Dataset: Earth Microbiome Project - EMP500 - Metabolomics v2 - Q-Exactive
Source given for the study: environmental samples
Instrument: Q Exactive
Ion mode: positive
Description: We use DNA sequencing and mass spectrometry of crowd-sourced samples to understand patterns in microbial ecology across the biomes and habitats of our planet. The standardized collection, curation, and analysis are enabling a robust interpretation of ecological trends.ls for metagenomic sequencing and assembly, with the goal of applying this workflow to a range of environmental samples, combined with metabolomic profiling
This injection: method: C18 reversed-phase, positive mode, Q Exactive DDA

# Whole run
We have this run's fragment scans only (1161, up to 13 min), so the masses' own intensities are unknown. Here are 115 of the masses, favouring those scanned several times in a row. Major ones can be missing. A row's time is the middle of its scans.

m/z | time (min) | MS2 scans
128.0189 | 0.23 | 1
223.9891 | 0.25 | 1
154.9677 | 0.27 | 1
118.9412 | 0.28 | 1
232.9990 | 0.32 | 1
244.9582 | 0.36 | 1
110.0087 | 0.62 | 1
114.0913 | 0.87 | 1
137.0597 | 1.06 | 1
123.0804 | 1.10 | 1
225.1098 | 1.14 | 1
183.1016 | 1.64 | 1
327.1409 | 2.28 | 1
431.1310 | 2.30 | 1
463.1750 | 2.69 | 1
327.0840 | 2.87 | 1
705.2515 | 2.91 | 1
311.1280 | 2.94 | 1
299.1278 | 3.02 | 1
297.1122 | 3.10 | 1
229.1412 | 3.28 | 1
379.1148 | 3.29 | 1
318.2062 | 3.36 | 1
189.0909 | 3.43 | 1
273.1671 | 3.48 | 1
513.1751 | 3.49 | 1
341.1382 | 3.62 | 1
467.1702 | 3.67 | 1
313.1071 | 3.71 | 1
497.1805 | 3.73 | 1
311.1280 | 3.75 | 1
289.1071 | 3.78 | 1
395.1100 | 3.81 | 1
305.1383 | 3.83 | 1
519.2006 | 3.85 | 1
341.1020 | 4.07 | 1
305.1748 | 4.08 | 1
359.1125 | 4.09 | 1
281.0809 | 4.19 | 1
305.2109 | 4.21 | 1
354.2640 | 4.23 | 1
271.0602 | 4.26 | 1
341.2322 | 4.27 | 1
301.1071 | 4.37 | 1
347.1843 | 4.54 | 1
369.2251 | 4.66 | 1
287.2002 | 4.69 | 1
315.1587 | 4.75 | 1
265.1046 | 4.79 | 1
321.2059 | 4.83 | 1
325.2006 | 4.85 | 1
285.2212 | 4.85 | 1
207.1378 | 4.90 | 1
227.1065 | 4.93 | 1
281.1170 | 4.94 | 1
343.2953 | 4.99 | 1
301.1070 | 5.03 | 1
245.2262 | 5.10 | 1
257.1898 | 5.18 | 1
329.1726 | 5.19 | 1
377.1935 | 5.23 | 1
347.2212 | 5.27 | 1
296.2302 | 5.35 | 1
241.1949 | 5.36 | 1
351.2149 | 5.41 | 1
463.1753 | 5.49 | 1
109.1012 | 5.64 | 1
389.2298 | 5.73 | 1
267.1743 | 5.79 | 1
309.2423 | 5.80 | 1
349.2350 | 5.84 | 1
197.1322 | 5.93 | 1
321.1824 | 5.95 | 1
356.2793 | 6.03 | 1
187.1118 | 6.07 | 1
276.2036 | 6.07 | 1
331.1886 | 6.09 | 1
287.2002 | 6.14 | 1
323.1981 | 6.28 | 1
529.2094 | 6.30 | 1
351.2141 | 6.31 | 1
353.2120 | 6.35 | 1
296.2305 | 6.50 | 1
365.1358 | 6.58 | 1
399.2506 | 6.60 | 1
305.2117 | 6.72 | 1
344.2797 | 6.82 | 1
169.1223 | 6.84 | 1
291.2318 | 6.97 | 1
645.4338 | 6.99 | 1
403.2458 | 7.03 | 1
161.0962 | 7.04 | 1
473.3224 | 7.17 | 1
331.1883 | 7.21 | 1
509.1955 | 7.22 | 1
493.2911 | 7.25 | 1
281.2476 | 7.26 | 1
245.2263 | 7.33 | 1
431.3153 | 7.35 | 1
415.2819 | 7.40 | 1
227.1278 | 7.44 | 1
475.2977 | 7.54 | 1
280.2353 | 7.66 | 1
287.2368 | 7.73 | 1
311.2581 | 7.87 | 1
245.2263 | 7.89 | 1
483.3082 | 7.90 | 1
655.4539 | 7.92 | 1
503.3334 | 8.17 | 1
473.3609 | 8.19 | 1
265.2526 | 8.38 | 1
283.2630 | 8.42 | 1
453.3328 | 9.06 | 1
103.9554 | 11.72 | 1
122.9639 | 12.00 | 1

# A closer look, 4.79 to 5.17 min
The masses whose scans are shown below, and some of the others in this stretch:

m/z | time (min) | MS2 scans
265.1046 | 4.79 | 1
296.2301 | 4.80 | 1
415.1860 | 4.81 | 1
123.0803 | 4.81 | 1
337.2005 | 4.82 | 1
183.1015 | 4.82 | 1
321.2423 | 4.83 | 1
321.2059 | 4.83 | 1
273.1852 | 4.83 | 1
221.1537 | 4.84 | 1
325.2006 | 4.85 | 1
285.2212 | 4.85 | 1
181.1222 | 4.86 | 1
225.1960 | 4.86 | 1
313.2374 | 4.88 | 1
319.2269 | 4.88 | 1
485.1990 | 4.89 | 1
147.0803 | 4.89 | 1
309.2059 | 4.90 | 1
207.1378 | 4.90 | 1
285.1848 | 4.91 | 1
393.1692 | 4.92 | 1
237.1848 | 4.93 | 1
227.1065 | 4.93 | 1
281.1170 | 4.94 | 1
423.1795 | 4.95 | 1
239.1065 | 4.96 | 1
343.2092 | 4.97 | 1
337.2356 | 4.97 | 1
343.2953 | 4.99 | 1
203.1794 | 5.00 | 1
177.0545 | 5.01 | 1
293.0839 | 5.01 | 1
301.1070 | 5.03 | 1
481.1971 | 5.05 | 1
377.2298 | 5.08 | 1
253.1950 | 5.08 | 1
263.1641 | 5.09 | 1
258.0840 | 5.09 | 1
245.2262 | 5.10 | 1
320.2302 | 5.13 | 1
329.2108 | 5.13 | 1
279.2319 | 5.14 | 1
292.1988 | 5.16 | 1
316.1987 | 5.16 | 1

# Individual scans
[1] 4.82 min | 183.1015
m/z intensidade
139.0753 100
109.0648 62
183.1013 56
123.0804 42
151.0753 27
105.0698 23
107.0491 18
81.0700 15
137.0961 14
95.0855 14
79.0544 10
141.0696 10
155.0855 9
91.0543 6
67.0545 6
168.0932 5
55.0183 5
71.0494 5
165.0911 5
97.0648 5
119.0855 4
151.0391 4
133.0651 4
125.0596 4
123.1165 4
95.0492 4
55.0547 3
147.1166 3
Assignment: Ion formula C10H15O3+; adduct and structure open.
Assigned peaks:
- 55.0183 C3H3O+
- 67.0545 C5H7+
- 71.0494 C4H7O+
- 79.0544 C6H7+
- 81.0700 C6H9+
- 91.0543 C7H7+ (C3H8O3 lost)
- 95.0855 C7H11+ (C3H4O3 lost)
- 97.0648 C6H9O+ (C4H6O2 lost)
- 105.0698 C8H9+ (C2H6O3 lost)
- 107.0491 C7H7O+ (C3H8O2 lost)
- 109.0648 C7H9O+ (C3H6O2 lost)
- 119.0855 C9H11+ (CH2O2 + H2O lost)
- 123.0804 C8H11O+ (C2H4O2 lost)
- 137.0961 C9H13O+ (CH2O2 lost)
- 139.0753 C8H11O2+ (C2H4O lost)
- 151.0753 C9H11O2+ (CH4O lost)
- 165.0911 C10H13O2+ (H2O lost)
- 183.1013 C10H15O3+ precursor

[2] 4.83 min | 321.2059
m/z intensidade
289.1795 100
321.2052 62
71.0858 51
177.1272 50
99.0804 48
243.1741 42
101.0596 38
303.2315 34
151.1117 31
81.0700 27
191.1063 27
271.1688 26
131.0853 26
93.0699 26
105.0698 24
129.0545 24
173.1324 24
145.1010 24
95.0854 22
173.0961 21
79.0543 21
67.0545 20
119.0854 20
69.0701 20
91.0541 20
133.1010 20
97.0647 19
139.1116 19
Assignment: C19H29O4+; most likely C19H28O4 as [M+H]+. No structure assigned.
Ranked candidates for C19H28O4 [M+H]+:
- CCCCCC(=O)C=CC1C=CC(=O)C1CCCCC(=O)OC, p=19%
- other, p=81%
Assigned peaks:
- 67.0545 C5H7+
- 69.0701 C5H9+
- 71.0858 C5H11+
- 79.0543 C6H7+
- 81.0700 C6H9+
- 91.0541 C7H7+
- 93.0699 C7H9+
- 95.0854 C7H11+
- 97.0647 C6H9O+
- 99.0804 C6H11O+
- 101.0596 C5H9O2+
- 105.0698 C8H9+
- 119.0854 C9H11+
- 129.0545 C6H9O3+
- 131.0853 C10H11+
- 133.1010 C10H13+
- 139.1116 C9H15O+
- 145.1010 C11H13+
- 151.1117 C10H15O+
- 173.0961 C12H13O+
- 173.1324 C13H17+
- 177.1272 C12H17O+
- 191.1063 C12H15O2+
- 243.1741 C17H23O+ (C2H6O3 lost)
- 271.1688 C18H23O2+
- 289.1795 C18H25O3+ (CH4O lost)
- 321.2052 C19H29O4+ precursor

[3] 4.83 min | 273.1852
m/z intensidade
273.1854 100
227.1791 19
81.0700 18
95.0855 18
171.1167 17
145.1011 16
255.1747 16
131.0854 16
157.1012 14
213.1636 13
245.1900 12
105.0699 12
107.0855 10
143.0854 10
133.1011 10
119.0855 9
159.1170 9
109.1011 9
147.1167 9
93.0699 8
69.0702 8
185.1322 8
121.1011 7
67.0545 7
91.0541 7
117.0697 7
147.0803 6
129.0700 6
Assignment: Ion formula C18H25O2+; adduct and structure open.
Assigned peaks:
- 67.0545 C5H7+
- 69.0702 C5H9+
- 81.0700 C6H9+
- 91.0541 C7H7+
- 93.0699 C7H9+
- 95.0855 C7H11+
- 105.0699 C8H9+
- 107.0855 C8H11+
- 109.1011 C8H13+
- 117.0697 C9H9+
- 119.0855 C9H11+
- 129.0700 C10H9+
- 131.0854 C10H11+
- 133.1011 C10H13+
- 143.0854 C11H11+
- 145.1011 C11H13+
- 147.0803 C10H11O+
- 147.1167 C11H15+
- 157.1012 C12H13+
- 159.1170 C12H15+
- 171.1167 C13H15+
- 185.1322 C14H17+ (C4H8O2 lost)
- 213.1636 C16H21+ (C2H4O2 lost)
- 227.1791 C17H23+ (CH2O2 lost)
- 245.1900 C17H25O+ (CO lost)
- 255.1747 C18H23O+ (H2O lost)
- 273.1854 C18H25O2+ precursor

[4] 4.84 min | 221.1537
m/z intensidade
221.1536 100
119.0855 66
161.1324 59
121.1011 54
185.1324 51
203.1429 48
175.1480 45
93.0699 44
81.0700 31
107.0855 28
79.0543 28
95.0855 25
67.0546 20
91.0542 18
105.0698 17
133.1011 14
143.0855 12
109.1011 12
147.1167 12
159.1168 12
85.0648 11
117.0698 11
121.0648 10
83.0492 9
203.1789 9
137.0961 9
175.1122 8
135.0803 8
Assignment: Ion formula C14H21O2+; adduct and structure open.
Assigned peaks:
- 67.0546 C5H7+
- 79.0543 C6H7+
- 81.0700 C6H9+
- 83.0492 C5H7O+
- 85.0648 C5H9O+
- 91.0542 C7H7+
- 93.0699 C7H9+
- 95.0855 C7H11+
- 105.0698 C8H9+
- 107.0855 C8H11+
- 109.1011 C8H13+
- 117.0698 C9H9+
- 119.0855 C9H11+
- 121.0648 C8H9O+
- 133.1011 C10H13+ (C4H8O2 lost)
- 135.0803 C9H11O+ (C5H10O lost)
- 137.0961 C9H13O+ (C5H8O lost)
- 143.0855 C11H11+
- 147.1167 C11H15+ (C3H6O2 lost)
- 159.1168 C12H15+ (C2H6O2 lost)
- 161.1324 C12H17+ (C2H4O2 lost)
- 175.1122 C12H15O+ (C2H6O lost)
- 175.1480 C13H19+ (CH2O2 lost)
- 185.1324 C14H17+ (2 H2O lost)
- 203.1429 C14H19O+ (H2O lost)
- 221.1536 C14H21O2+ precursor

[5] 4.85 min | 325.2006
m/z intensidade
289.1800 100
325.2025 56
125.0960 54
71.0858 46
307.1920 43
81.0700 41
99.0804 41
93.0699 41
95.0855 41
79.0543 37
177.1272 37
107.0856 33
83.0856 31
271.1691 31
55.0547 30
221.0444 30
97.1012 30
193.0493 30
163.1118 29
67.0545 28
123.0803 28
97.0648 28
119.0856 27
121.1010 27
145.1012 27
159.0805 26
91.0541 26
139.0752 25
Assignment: Best ion formula, uncertain: C18H29O5+.
Assigned peaks:
- 55.0547 C4H7+
- 67.0545 C5H7+
- 71.0858 C5H11+
- 79.0543 C6H7+
- 81.0700 C6H9+
- 83.0856 C6H11+
- 91.0541 C7H7+
- 93.0699 C7H9+
- 95.0855 C7H11+
- 97.0648 C6H9O+
- 97.1012 C7H13+
- 99.0804 C6H11O+
- 107.0856 C8H11+
- 119.0856 C9H11+
- 123.0803 C8H11O+
- 125.0960 C8H13O+
- 139.0752 C8H11O2+
- 145.1012 C11H13+
- 159.0805 C11H11O+
- 163.1118 C11H15O+
- 177.1272 C12H17O+
- 271.1691 C18H23O2+ (3 H2O lost)
- 289.1800 C18H25O3+ (2 H2O lost)
- 325.2025 C18H29O5+ precursor

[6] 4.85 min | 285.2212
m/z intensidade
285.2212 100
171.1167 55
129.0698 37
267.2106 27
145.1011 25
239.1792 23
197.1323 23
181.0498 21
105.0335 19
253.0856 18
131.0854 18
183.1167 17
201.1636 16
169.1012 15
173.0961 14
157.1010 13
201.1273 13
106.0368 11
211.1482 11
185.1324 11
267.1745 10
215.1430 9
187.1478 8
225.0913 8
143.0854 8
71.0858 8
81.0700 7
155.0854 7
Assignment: Ion formula C20H29O+; adduct and structure open.
Assigned peaks:
- 71.0858 C5H11+
- 81.0700 C6H9+
- 105.0335 C7H5O+
- 129.0698 C10H9+
- 131.0854 C10H11+
- 143.0854 C11H11+
- 145.1011 C11H13+
- 155.0854 C12H11+
- 157.1010 C12H13+
- 169.1012 C13H13+
- 171.1167 C13H15+
- 173.0961 C12H13O+
- 183.1167 C14H15+
- 185.1324 C14H17+
- 187.1478 C14H19+ (C6H10O lost)
- 197.1323 C15H17+ (C5H12O lost)
- 201.1273 C14H17O+ (C6H12 lost)
- 201.1636 C15H21+ (C5H8O lost)
- 211.1482 C16H19+ (C4H10O lost)
- 215.1430 C15H19O+ (C5H10 lost)
- 239.1792 C18H23+ (C2H6O lost)
- 267.2106 C20H27+ (H2O lost)
- 285.2212 C20H29O+ precursor

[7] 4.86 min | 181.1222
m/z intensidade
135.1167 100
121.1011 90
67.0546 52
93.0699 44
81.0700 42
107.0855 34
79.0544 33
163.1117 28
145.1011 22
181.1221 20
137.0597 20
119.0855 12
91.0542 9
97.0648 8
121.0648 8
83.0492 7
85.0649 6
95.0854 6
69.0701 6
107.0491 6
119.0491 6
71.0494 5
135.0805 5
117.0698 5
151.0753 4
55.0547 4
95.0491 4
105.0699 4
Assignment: Ion formula C11H17O2+; adduct and structure open.
Assigned peaks:
- 55.0547 C4H7+
- 67.0546 C5H7+
- 69.0701 C5H9+
- 71.0494 C4H7O+
- 79.0544 C6H7+
- 81.0700 C6H9+
- 83.0492 C5H7O+ (C6H10O lost)
- 85.0649 C5H9O+ (C6H8O lost)
- 91.0542 C7H7+ (C4H10O2 lost)
- 93.0699 C7H9+ (C4H8O2 lost)
- 95.0854 C7H11+ (C4H6O2 lost)
- 97.0648 C6H9O+ (C5H8O lost)
- 107.0491 C7H7O+ (C4H10O lost)
- 107.0855 C8H11+ (C3H6O2 lost)
- 117.0698 C9H9+
- 119.0491 C8H7O+
- 119.0855 C9H11+ (C2H6O2 lost)
- 121.0648 C8H9O+ (C3H8O lost)
- 135.0805 C9H11O+ (C2H6O lost)
- 135.1167 C10H15+ (CH2O2 lost)
- 137.0597 C8H9O2+ (C3H8 lost)
- 145.1011 C11H13+ (2 H2O lost)
- 151.0753 C9H11O2+ (C2H6 lost)
- 163.1117 C11H15O+ (H2O lost)
- 181.1221 C11H17O2+ precursor

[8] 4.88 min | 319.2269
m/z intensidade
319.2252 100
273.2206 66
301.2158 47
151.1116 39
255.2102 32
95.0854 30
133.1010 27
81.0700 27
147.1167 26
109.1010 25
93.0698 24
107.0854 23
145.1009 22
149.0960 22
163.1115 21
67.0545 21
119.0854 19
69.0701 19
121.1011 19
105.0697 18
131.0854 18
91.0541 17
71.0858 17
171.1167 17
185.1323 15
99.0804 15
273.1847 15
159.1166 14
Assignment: Ion formula C20H31O3+; adduct and structure open. Class: Prenol lipids.
Assigned peaks:
- 67.0545 C5H7+
- 69.0701 C5H9+
- 71.0858 C5H11+
- 81.0700 C6H9+
- 91.0541 C7H7+
- 93.0698 C7H9+
- 95.0854 C7H11+
- 99.0804 C6H11O+
- 105.0697 C8H9+
- 107.0854 C8H11+
- 109.1010 C8H13+
- 119.0854 C9H11+
- 131.0854 C10H11+
- 133.1010 C10H13+
- 145.1009 C11H13+
- 147.1167 C11H15+
- 149.0960 C10H13O+
- 151.1116 C10H15O+
- 159.1166 C12H15+
- 163.1115 C11H15O+
- 171.1167 C13H15+
- 185.1323 C14H17+
- 255.2102 C19H27+ (CH2O2 + H2O lost)
- 273.1847 C18H25O2+ (C2H6O lost)
- 273.2206 C19H29O+ (CH2O2 lost)
- 301.2158 C20H29O2+ (H2O lost)
- 319.2252 C20H31O3+ precursor

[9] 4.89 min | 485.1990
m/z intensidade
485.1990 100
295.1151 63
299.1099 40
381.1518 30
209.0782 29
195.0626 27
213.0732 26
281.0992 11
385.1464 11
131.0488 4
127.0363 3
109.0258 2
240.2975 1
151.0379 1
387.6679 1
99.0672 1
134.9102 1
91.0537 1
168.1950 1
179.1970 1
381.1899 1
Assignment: C21H34NaO11+; most likely C21H34O11 as [M+Na]+. No structure assigned. Class: Carboxylic acids and derivatives.
Ranked candidates for C21H34O11 [M+Na]+:
- COC(=O)CC(C)OC(=O)CC(C)OC(=O)CC(C)OC(=O)CC(C)OC(=O)CC(C)O (in silico), p=23%
- other, p=77%
Assigned peaks:
- 127.0363 C4H8NaO3+
- 131.0488 C9H7O+
- 195.0626 C8H12NaO4+
- 209.0782 C9H14NaO4+
- 213.0732 C8H14NaO5+
- 281.0992 C12H18NaO6+
- 295.1151 C13H20NaO6+
- 299.1099 C12H20NaO7+
- 381.1518 C17H26NaO8+
- 385.1464 C16H26NaO9+
- 485.1990 C21H34NaO11+ precursor

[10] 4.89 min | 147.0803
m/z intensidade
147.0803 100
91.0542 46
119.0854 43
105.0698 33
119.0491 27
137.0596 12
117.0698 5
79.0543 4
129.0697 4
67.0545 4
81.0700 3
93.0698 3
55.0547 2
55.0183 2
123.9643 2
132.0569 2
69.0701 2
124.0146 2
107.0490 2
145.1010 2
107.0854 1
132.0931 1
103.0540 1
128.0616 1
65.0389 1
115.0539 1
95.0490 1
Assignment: Ion formula C10H11O+; adduct and structure open.
Assigned peaks:
- 55.0183 C3H3O+ (C7H8 lost)
- 55.0547 C4H7+ (C6H4O lost)
- 67.0545 C5H7+ (C5H4O lost)
- 79.0543 C6H7+ (C4H4O lost)
- 81.0700 C6H9+ (C4H2O lost)
- 91.0542 C7H7+ (C3H4O lost)
- 93.0698 C7H9+ (C3H2O lost)
- 105.0698 C8H9+ (C2H2O lost)
- 117.0698 C9H9+ (CH2O lost)
- 119.0491 C8H7O+ (C2H4 lost)
- 119.0854 C9H11+ (CO lost)
- 129.0697 C10H9+ (H2O lost)
- 147.0803 C10H11O+ precursor

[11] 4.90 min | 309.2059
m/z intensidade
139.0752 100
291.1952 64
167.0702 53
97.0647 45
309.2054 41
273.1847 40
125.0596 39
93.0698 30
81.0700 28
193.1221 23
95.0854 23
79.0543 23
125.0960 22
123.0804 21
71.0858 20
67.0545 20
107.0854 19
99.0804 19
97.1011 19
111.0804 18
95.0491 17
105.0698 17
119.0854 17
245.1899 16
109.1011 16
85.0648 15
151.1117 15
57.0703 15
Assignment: Ion formula C18H29O4+; adduct and structure open.
Assigned peaks:
- 57.0703 C4H9+
- 67.0545 C5H7+
- 71.0858 C5H11+
- 79.0543 C6H7+
- 81.0700 C6H9+
- 85.0648 C5H9O+
- 93.0698 C7H9+
- 95.0491 C6H7O+
- 95.0854 C7H11+
- 97.0647 C6H9O+
- 97.1011 C7H13+
- 99.0804 C6H11O+
- 105.0698 C8H9+
- 107.0854 C8H11+
- 109.1011 C8H13+
- 111.0804 C7H11O+
- 119.0854 C9H11+
- 123.0804 C8H11O+
- 125.0596 C7H9O2+
- 125.0960 C8H13O+
- 139.0752 C8H11O2+
- 151.1117 C10H15O+
- 167.0702 C9H11O3+
- 193.1221 C12H17O2+
- 245.1899 C17H25O+ (CH2O2 + H2O lost)
- 273.1847 C18H25O2+ (2 H2O lost)
- 291.1952 C18H27O3+ (H2O lost)
- 309.2054 C18H29O4+ precursor

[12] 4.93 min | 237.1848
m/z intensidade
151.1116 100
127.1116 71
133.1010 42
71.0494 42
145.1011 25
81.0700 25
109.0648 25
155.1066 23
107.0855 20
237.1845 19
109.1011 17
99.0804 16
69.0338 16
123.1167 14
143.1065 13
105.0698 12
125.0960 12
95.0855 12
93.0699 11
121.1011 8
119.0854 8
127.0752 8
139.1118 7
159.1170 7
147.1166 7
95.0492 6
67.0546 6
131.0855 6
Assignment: Ion formula C15H25O2+; adduct and structure open.
Assigned peaks:
- 67.0546 C5H7+
- 69.0338 C4H5O+
- 71.0494 C4H7O+
- 81.0700 C6H9+
- 93.0699 C7H9+
- 95.0492 C6H7O+
- 95.0855 C7H11+
- 99.0804 C6H11O+
- 105.0698 C8H9+
- 107.0855 C8H11+
- 109.0648 C7H9O+
- 109.1011 C8H13+
- 119.0854 C9H11+
- 123.1167 C9H15+
- 125.0960 C8H13O+
- 127.0752 C7H11O2+
- 127.1116 C8H15O+
- 133.1010 C10H13+
- 139.1118 C9H15O+ (C6H10O lost)
- 143.1065 C8H15O2+ (C7H10 lost)
- 147.1166 C11H15+ (C4H10O2 lost)
- 151.1116 C10H15O+ (C5H10O lost)
- 155.1066 C9H15O2+ (C6H10 lost)
- 159.1170 C12H15+
- 237.1845 C15H25O2+ precursor

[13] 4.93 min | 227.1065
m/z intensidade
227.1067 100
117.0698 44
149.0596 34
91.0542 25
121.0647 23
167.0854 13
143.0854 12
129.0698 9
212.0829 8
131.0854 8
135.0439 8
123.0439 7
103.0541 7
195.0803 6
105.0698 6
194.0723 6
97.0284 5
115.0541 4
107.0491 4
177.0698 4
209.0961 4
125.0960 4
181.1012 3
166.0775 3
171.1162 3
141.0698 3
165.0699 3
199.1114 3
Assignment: Ion formula C15H15O2+; adduct and structure open.
Assigned peaks:
- 91.0542 C7H7+
- 97.0284 C5H5O2+
- 103.0541 C8H7+
- 105.0698 C8H9+
- 107.0491 C7H7O+
- 115.0541 C9H7+
- 117.0698 C9H9+
- 121.0647 C8H9O+
- 123.0439 C7H7O2+
- 129.0698 C10H9+ (C5H6O2 lost)
- 131.0854 C10H11+ (C5H4O2 lost)
- 135.0439 C8H7O2+ (C7H8 lost)
- 141.0698 C11H9+ (C4H6O2 lost)
- 143.0854 C11H11+ (C4H4O2 lost)
- 149.0596 C9H9O2+ (C6H6 lost)
- 165.0699 C13H9+ (C2H6O2 lost)
- 167.0854 C13H11+ (C2H4O2 lost)
- 171.1162 C13H15+ (C2O2 lost)
- 177.0698 C14H9+
- 181.1012 C14H13+ (CH2O2 lost)
- 194.0723 C14H10O+•
- 195.0803 C14H11O+ (CH4O lost)
- 199.1114 C14H15O+ (CO lost)
- 209.0961 C15H13O+ (H2O lost)
- 212.0829 C14H12O2+•
- 227.1067 C15H15O2+ precursor

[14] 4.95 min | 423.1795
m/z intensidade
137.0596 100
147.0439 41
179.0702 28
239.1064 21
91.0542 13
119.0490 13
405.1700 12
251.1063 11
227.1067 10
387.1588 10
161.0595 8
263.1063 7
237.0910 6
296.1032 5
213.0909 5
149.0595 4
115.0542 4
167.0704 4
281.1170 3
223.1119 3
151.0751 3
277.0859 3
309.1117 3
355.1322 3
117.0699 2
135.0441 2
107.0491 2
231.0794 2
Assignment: C25H27O6+; most likely C25H26O6 as [M+H]+. No structure assigned.
Assigned peaks:
- 91.0542 C7H7+
- 115.0542 C9H7+
- 119.0490 C8H7O+
- 137.0596 C8H9O2+
- 147.0439 C9H7O2+
- 149.0595 C9H9O2+
- 161.0595 C10H9O2+
- 179.0702 C10H11O3+
- 213.0909 C14H13O2+
- 227.1067 C15H15O2+
- 237.0910 C16H13O2+
- 239.1064 C16H15O2+
- 251.1063 C17H15O2+
- 263.1063 C18H15O2+
- 387.1588 C25H23O4+ (2 H2O lost)
- 405.1700 C25H25O5+ (H2O lost)

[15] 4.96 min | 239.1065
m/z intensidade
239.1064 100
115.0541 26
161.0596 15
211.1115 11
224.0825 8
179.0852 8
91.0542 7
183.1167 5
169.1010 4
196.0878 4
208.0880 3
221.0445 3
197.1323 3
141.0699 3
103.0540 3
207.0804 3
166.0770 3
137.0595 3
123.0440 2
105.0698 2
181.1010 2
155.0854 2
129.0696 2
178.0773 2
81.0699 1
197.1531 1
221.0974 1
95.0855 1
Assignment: Ion formula C16H15O2+; adduct and structure open.
Assigned peaks:
- 81.0699 C6H9+
- 91.0542 C7H7+
- 103.0540 C8H7+
- 105.0698 C8H9+
- 115.0541 C9H7+
- 123.0440 C7H7O2+
- 129.0696 C10H9+
- 137.0595 C8H9O2+
- 141.0699 C11H9+ (C5H6O2 lost)
- 155.0854 C12H11+ (C4H4O2 lost)
- 161.0596 C10H9O2+ (C6H6 lost)
- 166.0770 C13H10+•
- 169.1010 C13H13+ (C3H2O2 lost)
- 179.0852 C14H11+ (C2H4O2 lost)
- 181.1010 C14H13+ (C2H2O2 lost)
- 183.1167 C14H15+ (C2O2 lost)
- 196.0878 C14H12O+•
- 207.0804 C15H11O+ (CH4O lost)
- 208.0880 C15H12O+•
- 211.1115 C15H15O+ (CO lost)
- 224.0825 C15H12O2+•
- 239.1064 C16H15O2+ precursor

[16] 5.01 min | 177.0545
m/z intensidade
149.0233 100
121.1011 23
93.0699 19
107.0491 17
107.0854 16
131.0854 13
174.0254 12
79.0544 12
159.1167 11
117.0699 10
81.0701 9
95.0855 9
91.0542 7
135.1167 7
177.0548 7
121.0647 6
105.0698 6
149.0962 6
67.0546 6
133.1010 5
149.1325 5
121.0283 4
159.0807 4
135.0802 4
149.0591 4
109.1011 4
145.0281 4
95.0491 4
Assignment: Ion formula C10H9O3+; adduct and structure open.
Ranked candidates for C10H10O4 [M+H-H2O]+:
- Monoethyl phthalate, CCOC(=O)c1ccccc1C(=O)O, p=18%
- other, p=82%
Assigned peaks:
- 79.0544 C6H7+ (C4H2O3 lost)
- 91.0542 C7H7+ (C3H2O3 lost)
- 93.0699 C7H9+ (C3O3 lost)
- 105.0698 C8H9+ (C2O3 lost)
- 107.0491 C7H7O+ (C3H2O2 lost)
- 121.0283 C7H5O2+ (C3H4O lost)
- 121.0647 C8H9O+ (C2O2 lost)
- 145.0281 C9H5O2+ (CH4O lost)
- 149.0233 C8H5O3+ (C2H4 lost)
- 149.0591 C9H9O2+ (CO lost)
- 177.0548 C10H9O3+ precursor

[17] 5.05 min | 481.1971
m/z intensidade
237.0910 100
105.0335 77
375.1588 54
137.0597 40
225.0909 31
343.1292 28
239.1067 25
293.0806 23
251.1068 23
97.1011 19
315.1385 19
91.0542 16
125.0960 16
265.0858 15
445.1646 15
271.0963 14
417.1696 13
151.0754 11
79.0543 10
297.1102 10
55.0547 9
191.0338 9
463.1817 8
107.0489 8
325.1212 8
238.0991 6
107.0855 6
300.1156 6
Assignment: Formula candidates: C26H29N2O7+ 0.76. The first would be C26H28N2O7 as [M+H]+. Under C26H29N2O7+: peaks explained: 375.1588 C24H23O4+, 343.1292 C18H19N2O5+, 325.1212 C23H17O2+, 315.1385 C22H19O2+, 293.0806 C18H13O4+, 271.0963 C16H15O4+, 265.0858 C17H13O3+, 251.1068 C17H15O2+, 239.1067 C16H15O2+, 237.0910 C16H13O2+, 225.0909 C15H13O2+, 191.0338 C10H7O4+, 151.0754 C9H11O2+, 137.0597 C8H9O2+, 125.0960 C8H13O+, 107.0855 C8H11+, 107.0489 C7H7O+, 105.0335 C7H5O+, 97.1011 C7H13+, 91.0542 C7H7+, 79.0543 C6H7+, 55.0547 C4H7+.

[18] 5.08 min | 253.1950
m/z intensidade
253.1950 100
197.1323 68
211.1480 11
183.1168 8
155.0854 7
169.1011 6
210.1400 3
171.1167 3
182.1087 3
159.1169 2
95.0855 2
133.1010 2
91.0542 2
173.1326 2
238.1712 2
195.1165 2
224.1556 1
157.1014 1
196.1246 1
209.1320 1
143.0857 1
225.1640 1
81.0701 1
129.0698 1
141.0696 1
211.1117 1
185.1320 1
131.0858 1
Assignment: Ion formula C19H25+; adduct and structure open.
Assigned peaks:
- 155.0854 C12H11+ (C7H14 lost)
- 169.1011 C13H13+ (C6H12 lost)
- 171.1167 C13H15+ (C6H10 lost)
- 183.1168 C14H15+ (C5H10 lost)
- 197.1323 C15H17+ (C4H8 lost)
- 211.1480 C16H19+ (C3H6 lost)
- 253.1950 C19H25+ precursor

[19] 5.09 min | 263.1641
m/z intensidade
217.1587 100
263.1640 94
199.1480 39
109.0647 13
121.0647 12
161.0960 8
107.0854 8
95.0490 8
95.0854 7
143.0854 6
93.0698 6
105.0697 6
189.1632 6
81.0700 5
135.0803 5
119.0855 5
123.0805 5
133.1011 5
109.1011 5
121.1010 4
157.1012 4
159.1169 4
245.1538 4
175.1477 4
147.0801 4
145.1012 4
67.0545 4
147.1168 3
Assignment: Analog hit: 7-hydroxy-1,4a-dimethyl-9-oxo-7-propan-2-yl-2,3,4,4b,5,6,10,10a-octahydrophenanthrene-1-carboxylic acid | CC(C)C1(O)C=C2C(=O)CC3C(C)(C(=O)O)CCCC3(C)C2CC1 | [M+H-H2O]+ | delta -54.0470 | -C4H6. Ion formula C16H23O3+. The formula is firmer than the structure.
Assigned peaks:
- 67.0545 C5H7+
- 81.0700 C6H9+
- 93.0698 C7H9+
- 95.0490 C6H7O+
- 95.0854 C7H11+
- 105.0697 C8H9+
- 107.0854 C8H11+
- 109.0647 C7H9O+
- 109.1011 C8H13+
- 119.0855 C9H11+
- 121.0647 C8H9O+
- 133.1011 C10H13+
- 135.0803 C9H11O+
- 143.0854 C11H11+
- 145.1012 C11H13+
- 147.0801 C10H11O+
- 147.1168 C11H15+
- 157.1012 C12H13+
- 159.1169 C12H15+
- 161.0960 C11H13O+
- 175.1477 C13H19+ (C3H4O3 lost)
- 189.1632 C14H21+ (C2H2O3 lost)
- 199.1480 C15H19+ (CH2O2 + H2O lost)
- 217.1587 C15H21O+ (CH2O2 lost)
- 245.1538 C16H21O2+ (H2O lost)
- 263.1640 C16H23O3+ precursor

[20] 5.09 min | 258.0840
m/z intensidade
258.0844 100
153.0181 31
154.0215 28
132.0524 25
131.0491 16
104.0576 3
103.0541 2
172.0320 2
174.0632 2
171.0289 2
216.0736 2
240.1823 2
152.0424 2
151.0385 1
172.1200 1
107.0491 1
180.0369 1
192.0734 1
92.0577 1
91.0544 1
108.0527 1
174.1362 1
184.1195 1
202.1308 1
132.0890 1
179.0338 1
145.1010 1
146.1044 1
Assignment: Best ion formula, uncertain: C15H13O4+. What was isolated is the M+1 isotope of that ion.

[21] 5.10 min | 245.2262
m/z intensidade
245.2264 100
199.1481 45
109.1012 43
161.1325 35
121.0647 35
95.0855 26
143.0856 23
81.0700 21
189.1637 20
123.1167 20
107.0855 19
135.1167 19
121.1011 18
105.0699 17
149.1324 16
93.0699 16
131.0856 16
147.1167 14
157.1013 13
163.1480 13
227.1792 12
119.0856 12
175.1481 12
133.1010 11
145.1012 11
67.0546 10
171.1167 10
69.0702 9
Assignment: Ion formula C18H29+; adduct and structure open.
Ranked candidates for C18H30O [M+H-H2O]+:
- octadeca-7,9,12,15-tetraen-6-ol, CCC=CCC=CCC=CC=CC(O)CCCCC, p=44%
- octadeca-3,6,10,12-tetraen-9-ol, CCC=CCC=CCC(O)C=CC=CCCCCC, p=6%
- octadeca-4,6,9,12-tetraen-3-ol, CCCCCC=CCC=CCC=CC=CC(O)CC, p=4%
- other, p=46%
Assigned peaks:
- 67.0546 C5H7+
- 69.0702 C5H9+
- 81.0700 C6H9+
- 93.0699 C7H9+
- 95.0855 C7H11+
- 105.0699 C8H9+
- 107.0855 C8H11+
- 109.1012 C8H13+
- 119.0856 C9H11+
- 123.1167 C9H15+
- 131.0856 C10H11+
- 133.1010 C10H13+
- 135.1167 C10H15+
- 145.1012 C11H13+
- 147.1167 C11H15+ (C7H14 lost)
- 149.1324 C11H17+ (C7H12 lost)
- 161.1325 C12H17+ (C6H12 lost)
- 163.1480 C12H19+ (C6H10 lost)
- 175.1481 C13H19+ (C5H10 lost)
- 189.1637 C14H21+ (C4H8 lost)
- 245.2264 C18H29+ precursor

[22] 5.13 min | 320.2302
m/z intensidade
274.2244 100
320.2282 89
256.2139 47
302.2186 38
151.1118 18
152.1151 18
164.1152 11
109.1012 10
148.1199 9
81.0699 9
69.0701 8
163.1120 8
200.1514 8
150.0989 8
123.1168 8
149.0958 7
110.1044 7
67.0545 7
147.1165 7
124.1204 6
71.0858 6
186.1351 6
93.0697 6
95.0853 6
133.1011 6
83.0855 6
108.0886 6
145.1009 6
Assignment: Ion formula C20H31O3+; adduct and structure open. What was isolated is the M+1 isotope of that ion.

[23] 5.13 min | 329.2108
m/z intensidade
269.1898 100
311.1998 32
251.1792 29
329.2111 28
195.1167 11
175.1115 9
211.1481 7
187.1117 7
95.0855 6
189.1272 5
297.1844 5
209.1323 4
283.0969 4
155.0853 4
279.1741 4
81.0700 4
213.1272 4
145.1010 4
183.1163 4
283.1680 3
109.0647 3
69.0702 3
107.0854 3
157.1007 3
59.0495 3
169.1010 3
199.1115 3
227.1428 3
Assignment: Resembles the [M+H-H2O]+ spectrum of 9-hydroxy-7-(2-hydroxypropan-2-yl)-1,4a-dimethyl-2,3,4,9,10,10a-hexahydrophenanthrene-1-carboxylic acid (CC(C)(O)c1ccc2c(c1)C(O)CC1C(C)(C(=O)O)CCCC21C, m/z 315.1955); the precursor differs by +CH2. Ion formula C21H29O3+. Suggests one more CH2 (methylated form or homolog). The formula is firmer than the structure.
Assigned peaks:
- 59.0495 C3H7O+
- 95.0855 C7H11+
- 145.1010 C11H13+
- 155.0853 C12H11+
- 157.1007 C12H13+
- 169.1010 C13H13+
- 175.1115 C12H15O+
- 183.1163 C14H15+
- 189.1272 C13H17O+
- 195.1167 C15H15+
- 209.1323 C16H17+
- 211.1481 C16H19+
- 251.1792 C19H23+ (C2H6O3 lost)
- 269.1898 C19H25O+ (C2H4O2 lost)
- 279.1741 C20H23O+
- 297.1844 C20H25O2+ (CH4O lost)
- 311.1998 C21H27O2+ (H2O lost)
- 329.2111 C21H29O3+ precursor

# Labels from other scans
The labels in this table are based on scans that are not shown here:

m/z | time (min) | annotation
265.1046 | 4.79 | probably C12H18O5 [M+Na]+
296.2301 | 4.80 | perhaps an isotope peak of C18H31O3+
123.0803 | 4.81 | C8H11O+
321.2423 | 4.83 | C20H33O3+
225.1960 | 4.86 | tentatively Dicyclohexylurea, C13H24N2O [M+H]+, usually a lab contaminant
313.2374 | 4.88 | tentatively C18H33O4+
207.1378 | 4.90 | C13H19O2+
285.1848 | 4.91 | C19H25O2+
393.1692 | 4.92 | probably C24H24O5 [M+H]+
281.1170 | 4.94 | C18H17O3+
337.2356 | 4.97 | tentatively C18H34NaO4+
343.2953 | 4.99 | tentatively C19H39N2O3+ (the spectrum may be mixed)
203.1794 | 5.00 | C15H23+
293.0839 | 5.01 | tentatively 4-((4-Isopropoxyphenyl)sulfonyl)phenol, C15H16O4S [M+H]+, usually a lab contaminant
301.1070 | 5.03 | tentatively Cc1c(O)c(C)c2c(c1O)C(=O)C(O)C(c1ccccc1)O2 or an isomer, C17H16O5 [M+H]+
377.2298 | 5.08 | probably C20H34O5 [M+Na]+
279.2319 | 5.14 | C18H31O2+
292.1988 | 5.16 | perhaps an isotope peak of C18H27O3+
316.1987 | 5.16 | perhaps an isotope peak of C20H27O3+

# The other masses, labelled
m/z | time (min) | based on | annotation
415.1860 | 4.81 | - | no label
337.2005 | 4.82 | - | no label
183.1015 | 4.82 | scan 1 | C10H15O3+
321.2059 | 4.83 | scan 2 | probably C19H28O4 [M+H]+
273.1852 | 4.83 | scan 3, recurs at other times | C18H25O2+ (perhaps background, or a peak's tail)
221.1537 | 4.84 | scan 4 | C14H21O2+
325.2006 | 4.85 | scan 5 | tentatively C18H29O5+
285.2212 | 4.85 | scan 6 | C20H29O+
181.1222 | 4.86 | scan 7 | C11H17O2+
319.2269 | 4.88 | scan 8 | C20H31O3+
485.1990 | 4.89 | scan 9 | probably C21H34O11 [M+Na]+
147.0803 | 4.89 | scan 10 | C10H11O+
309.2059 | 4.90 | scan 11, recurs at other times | C18H29O4+ (perhaps background, or a peak's tail)
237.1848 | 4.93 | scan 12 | C15H25O2+
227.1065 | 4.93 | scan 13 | C15H15O2+
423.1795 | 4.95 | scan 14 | probably C25H26O6 [M+H]+
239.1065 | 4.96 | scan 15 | C16H15O2+
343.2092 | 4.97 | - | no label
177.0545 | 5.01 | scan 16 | C10H9O3+
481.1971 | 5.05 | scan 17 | no label
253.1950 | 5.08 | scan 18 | C19H25+
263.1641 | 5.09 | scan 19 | C16H23O3+
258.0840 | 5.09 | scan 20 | perhaps an isotope peak of C15H13O4+
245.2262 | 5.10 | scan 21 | C18H29+
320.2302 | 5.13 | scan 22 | perhaps an isotope peak of C20H31O3+
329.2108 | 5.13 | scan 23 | C21H29O3+